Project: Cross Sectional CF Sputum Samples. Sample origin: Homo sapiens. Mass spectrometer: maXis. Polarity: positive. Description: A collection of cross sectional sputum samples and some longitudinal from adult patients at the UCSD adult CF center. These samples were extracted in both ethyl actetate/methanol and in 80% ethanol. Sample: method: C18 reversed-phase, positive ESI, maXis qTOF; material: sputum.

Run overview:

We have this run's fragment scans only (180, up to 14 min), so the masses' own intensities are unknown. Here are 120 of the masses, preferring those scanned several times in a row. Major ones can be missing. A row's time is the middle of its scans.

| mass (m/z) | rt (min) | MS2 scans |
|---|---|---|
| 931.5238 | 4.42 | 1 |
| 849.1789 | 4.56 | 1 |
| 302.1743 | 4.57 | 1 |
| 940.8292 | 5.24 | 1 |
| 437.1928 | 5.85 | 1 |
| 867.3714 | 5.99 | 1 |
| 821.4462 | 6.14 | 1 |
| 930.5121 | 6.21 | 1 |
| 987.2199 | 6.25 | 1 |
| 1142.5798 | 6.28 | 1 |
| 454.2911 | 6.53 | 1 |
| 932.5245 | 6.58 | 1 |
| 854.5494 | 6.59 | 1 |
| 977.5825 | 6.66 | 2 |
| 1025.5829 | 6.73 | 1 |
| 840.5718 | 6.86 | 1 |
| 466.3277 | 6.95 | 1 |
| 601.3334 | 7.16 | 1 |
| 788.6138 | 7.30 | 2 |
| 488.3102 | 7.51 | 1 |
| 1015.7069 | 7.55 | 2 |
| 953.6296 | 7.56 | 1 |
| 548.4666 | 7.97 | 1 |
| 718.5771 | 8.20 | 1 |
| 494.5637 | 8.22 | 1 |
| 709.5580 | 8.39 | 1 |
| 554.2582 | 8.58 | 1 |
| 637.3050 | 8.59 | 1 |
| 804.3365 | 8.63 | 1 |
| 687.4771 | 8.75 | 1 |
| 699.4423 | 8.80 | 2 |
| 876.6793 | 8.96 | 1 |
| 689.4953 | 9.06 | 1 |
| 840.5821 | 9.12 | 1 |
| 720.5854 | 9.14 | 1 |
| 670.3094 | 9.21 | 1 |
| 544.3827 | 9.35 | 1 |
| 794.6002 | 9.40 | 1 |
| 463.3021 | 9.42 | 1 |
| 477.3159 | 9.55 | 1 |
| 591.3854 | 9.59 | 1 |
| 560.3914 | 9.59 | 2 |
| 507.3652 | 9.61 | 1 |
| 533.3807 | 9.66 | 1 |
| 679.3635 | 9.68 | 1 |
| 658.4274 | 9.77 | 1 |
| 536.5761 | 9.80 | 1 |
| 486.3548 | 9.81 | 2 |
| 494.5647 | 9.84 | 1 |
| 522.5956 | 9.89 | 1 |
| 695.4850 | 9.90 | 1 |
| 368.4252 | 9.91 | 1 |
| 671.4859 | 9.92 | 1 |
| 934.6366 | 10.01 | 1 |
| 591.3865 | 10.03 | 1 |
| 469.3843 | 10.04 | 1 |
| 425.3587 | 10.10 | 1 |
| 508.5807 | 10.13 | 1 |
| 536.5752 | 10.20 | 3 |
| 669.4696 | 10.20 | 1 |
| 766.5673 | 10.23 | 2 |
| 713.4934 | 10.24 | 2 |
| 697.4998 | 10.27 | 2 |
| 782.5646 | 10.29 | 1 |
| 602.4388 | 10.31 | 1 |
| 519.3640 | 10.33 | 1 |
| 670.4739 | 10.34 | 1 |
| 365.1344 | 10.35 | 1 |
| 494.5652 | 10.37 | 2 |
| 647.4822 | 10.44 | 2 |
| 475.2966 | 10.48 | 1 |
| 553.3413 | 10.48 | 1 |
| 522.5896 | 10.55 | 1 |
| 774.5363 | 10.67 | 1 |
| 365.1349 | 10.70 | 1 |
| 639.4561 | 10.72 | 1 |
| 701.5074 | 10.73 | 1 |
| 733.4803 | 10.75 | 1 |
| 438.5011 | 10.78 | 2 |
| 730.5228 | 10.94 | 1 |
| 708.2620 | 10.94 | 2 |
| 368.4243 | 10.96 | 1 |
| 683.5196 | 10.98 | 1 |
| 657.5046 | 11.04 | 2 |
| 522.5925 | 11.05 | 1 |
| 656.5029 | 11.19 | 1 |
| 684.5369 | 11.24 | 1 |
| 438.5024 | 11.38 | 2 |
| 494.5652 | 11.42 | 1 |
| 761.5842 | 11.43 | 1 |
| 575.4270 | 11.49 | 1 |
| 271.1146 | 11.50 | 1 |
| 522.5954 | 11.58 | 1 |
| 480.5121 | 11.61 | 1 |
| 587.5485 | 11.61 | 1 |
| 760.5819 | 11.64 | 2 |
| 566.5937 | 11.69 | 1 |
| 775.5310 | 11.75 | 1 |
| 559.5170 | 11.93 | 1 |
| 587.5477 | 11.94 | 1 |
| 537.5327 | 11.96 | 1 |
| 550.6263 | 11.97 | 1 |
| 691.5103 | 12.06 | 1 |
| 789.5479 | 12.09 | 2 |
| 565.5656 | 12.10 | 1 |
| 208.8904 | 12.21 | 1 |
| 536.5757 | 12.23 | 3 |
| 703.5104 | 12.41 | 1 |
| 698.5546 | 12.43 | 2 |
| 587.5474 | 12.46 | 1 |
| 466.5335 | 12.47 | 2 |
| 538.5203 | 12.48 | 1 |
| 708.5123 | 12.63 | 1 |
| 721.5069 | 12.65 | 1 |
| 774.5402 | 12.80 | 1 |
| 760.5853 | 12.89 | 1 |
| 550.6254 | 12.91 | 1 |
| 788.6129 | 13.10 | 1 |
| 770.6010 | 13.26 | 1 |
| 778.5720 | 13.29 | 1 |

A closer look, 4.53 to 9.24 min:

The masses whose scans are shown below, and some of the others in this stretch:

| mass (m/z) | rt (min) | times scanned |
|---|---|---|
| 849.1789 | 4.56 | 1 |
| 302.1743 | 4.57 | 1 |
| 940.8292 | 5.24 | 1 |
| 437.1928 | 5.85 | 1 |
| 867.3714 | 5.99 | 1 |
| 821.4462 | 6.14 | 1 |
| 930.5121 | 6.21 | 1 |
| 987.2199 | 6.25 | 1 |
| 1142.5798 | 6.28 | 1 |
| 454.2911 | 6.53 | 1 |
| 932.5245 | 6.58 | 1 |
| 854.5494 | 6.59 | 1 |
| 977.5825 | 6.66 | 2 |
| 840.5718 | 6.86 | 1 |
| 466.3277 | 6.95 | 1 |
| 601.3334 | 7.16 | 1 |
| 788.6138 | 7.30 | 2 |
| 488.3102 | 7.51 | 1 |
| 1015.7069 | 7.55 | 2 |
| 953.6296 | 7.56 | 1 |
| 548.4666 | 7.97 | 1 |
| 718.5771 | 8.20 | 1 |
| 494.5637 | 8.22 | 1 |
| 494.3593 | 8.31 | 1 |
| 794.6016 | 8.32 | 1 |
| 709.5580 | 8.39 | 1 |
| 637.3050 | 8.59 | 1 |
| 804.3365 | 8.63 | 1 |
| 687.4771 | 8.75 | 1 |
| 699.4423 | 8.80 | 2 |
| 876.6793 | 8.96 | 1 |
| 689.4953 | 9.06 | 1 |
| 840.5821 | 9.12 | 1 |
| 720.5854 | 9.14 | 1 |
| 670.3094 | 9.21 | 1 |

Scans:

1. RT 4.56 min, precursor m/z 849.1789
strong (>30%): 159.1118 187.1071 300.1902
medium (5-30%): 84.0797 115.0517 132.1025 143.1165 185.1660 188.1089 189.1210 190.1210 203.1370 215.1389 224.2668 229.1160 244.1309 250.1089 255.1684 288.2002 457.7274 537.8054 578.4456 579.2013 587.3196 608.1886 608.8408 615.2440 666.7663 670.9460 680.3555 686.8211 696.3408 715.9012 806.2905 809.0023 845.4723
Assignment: Small ions: 132.1025 C6H14NO2+, 84.0797 C5H10N+.

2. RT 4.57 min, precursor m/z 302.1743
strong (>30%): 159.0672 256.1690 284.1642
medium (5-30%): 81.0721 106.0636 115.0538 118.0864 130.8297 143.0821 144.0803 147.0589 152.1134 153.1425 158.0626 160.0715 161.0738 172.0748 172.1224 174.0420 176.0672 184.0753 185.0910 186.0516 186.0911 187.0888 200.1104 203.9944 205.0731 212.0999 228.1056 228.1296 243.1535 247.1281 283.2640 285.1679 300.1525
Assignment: Neutral losses: H2O to 284.1642, CH2O2 to 256.1690. C18H24NO3+; most likely C18H23NO3 as [M+H]+. No structure assigned.
Chance of each structure for C18H23NO3 [M+H]+: CC1(C(=O)O)CCC(C(=O)N2CCc3ccccc32)C1(C)C (10%) | O=C(O)CCCCCCCCc1cc(=O)c2ccccc2[nH]1 (in silico) (3%) | something else (87%)

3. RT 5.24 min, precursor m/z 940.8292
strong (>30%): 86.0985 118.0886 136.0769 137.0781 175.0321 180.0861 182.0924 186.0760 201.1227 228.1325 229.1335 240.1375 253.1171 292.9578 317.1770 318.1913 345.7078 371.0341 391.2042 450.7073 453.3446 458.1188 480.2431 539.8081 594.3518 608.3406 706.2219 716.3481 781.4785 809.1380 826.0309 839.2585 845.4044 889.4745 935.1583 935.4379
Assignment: Best ion formula, uncertain: C60H110NO6+. Much of the strong signal is not assigned to this ion.

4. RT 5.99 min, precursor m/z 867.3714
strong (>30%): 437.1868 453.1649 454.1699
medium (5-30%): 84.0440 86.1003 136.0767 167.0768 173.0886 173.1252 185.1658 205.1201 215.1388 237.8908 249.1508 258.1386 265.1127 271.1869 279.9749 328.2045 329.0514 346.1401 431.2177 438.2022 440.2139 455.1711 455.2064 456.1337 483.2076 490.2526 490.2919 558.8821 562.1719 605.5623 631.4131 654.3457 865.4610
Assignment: Small ions: 136.0767 C8H10NO+, 84.0440 C4H6NO+.

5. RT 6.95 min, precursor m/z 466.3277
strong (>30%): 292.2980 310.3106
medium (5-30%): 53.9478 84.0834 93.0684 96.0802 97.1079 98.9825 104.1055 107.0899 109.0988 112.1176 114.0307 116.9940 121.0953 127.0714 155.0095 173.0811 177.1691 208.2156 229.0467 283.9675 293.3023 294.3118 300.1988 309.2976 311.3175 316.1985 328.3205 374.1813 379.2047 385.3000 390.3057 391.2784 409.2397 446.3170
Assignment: Tentatively the lipid LPE O-18:1 (C23H48NO6P, [M+H]+).

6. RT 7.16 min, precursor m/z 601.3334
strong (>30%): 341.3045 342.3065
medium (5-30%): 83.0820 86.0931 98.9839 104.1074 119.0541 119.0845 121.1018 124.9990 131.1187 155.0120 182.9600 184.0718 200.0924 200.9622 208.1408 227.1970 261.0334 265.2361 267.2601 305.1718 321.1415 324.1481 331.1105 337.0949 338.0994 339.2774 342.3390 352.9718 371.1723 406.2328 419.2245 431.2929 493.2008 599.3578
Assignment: Tentatively the lipid LPI 18:0 (C27H53O12P, [M+H]+).

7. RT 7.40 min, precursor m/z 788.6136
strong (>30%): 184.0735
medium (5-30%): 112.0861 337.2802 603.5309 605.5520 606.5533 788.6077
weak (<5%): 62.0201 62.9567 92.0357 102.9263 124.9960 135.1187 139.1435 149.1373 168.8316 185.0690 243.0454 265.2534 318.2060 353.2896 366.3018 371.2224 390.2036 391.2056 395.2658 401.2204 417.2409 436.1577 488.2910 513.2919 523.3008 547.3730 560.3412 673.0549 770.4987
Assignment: C44H87NO8P+; most likely C44H86NO8P as [M+H]+. No structure assigned.

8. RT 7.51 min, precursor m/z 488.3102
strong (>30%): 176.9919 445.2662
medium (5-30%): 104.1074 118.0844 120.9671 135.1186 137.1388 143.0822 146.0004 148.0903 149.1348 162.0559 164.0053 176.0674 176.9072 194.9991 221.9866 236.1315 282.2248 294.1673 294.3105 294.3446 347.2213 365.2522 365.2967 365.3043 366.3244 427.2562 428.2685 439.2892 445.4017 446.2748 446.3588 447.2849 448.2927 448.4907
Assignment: Tentatively the lipid LPE O-18:1 (C23H48NO6P, [M+Na]+).

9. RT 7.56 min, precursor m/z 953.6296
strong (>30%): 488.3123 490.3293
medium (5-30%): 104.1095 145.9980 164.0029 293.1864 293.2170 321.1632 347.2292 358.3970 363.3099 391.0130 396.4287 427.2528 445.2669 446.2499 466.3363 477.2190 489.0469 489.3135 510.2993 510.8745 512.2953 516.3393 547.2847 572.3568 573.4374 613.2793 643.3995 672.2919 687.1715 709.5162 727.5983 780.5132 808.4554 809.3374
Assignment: Appears at about the same time as scan 8, and the two masses fit one molecule, C23H48NO6P, as [M+Na]+ there and [2M+Na]+ here. Tentatively the lipid LPE O-18:1 (C23H48NO6P, [2M+Na]+). This ion alone may not settle the call.

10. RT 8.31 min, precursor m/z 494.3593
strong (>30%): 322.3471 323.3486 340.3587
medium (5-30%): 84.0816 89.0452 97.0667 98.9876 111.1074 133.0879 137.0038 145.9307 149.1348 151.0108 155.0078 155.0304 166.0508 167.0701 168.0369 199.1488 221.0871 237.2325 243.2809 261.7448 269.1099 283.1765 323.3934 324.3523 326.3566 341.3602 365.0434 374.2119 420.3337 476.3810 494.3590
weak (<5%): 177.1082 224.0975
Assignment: Probably LPE O-20:1, C25H52NO6P, as [M+H]+.

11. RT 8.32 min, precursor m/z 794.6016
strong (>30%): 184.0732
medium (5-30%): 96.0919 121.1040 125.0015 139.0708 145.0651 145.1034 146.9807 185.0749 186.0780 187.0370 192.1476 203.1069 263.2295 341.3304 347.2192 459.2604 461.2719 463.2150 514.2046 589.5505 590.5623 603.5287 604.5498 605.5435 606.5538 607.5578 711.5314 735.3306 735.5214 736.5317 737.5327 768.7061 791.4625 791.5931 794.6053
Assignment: Probably PC O-38:5, C46H84NO7P, as [M+H]+.

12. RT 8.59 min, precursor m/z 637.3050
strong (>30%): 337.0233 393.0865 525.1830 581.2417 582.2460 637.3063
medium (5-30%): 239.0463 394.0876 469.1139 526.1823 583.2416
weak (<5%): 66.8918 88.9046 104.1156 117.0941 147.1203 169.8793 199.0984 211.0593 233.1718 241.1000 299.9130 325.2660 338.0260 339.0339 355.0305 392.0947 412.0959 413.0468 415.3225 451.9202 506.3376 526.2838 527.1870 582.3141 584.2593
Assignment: Neutral losses: C4H8 to 581.2417. Best ion formula, uncertain: C33H51O8P2+.
Chance of each structure for C33H50O8P2 [M+H]+: CC(C)(C)c1ccc(OP2(=O)OCC3(CO2)COP(=O)(Oc2ccc(C(C)(C)C)cc2C(C)(C)C)OC3)c(C(C)(C)C)c1 (47%) | something else (53%)

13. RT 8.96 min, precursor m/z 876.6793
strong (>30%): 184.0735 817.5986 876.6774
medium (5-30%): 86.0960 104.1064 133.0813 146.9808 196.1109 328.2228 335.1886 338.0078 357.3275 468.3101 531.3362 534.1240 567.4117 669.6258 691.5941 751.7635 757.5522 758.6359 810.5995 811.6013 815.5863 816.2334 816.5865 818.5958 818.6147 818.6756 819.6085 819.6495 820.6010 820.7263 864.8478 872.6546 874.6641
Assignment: Best ion formula, uncertain: C52H95NO7P+. A better scan would help confirm this.

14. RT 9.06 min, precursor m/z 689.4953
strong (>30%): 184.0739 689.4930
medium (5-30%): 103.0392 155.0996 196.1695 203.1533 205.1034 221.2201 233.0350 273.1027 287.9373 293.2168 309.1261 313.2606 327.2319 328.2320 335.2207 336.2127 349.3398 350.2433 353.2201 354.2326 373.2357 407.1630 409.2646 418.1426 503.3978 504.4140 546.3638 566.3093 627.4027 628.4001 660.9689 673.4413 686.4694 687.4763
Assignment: Small ions: 103.0392 C4H7O3+.

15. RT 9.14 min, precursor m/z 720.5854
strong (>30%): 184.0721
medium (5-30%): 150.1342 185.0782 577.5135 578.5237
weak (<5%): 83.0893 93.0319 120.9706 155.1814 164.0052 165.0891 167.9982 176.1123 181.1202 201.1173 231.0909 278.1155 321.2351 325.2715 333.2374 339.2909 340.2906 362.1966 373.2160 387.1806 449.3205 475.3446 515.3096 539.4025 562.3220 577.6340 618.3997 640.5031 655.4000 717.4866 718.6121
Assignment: [M+H]+ of PC O-32:0, C40H82NO7P (rule-based lipid annotation).

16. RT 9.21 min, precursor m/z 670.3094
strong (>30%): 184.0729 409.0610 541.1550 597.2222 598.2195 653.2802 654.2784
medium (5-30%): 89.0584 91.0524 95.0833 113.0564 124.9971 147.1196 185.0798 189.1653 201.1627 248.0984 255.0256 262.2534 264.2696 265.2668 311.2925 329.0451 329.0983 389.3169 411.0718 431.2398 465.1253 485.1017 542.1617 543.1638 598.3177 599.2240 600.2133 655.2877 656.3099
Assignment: Neutral losses: NH3 to 653.2802.

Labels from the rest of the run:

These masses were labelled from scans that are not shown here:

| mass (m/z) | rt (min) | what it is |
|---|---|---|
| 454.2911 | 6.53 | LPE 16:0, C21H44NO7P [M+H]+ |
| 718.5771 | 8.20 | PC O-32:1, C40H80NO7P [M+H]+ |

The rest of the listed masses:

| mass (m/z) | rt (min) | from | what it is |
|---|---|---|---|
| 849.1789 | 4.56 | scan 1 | unlabelled |
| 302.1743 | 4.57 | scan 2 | probably C18H23NO3 [M+H]+ |
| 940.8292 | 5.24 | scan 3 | tentatively C60H110NO6+ (the spectrum may be mixed) |
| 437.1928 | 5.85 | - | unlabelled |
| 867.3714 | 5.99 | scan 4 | unlabelled |
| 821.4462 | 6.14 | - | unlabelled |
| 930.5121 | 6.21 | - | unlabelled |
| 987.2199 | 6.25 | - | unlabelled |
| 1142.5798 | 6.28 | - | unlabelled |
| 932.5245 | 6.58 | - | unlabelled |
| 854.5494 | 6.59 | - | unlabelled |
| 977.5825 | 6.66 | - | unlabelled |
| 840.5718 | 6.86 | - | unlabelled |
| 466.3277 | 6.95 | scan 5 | tentatively LPE O-18:1, C23H48NO6P [M+H]+ |
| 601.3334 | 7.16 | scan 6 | tentatively LPI 18:0, C27H53O12P [M+H]+ |
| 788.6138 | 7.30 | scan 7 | probably C44H86NO8P [M+H]+ |
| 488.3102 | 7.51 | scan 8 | tentatively LPE O-18:1, C23H48NO6P [M+Na]+ |
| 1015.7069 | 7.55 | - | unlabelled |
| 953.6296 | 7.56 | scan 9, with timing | probably [2M+Na]+ of the molecule that gives 488.3102 (tentatively LPE O-18:1) |
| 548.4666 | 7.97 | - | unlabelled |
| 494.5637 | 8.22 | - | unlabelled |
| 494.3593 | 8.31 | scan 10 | likely LPE O-20:1, C25H52NO6P [M+H]+ |
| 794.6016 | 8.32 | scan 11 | likely PC O-38:5, C46H84NO7P [M+H]+ |
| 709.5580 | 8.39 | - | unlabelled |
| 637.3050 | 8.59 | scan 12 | tentatively C33H51O8P2+ |
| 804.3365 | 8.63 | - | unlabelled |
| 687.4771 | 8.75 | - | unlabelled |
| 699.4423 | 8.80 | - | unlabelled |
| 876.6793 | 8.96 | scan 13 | tentatively C52H95NO7P+ |
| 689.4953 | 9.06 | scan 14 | unlabelled |
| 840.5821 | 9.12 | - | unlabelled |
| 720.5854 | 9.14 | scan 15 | PC O-32:0, C40H82NO7P [M+H]+ |
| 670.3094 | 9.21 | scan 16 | unlabelled |

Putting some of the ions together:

- At 7.51 min, 2 masses probably come from one molecule, tentatively LPE O-18:1 (C23H48NO6P): 488.3102 [M+Na]+ and 953.6296 [2M+Na]+.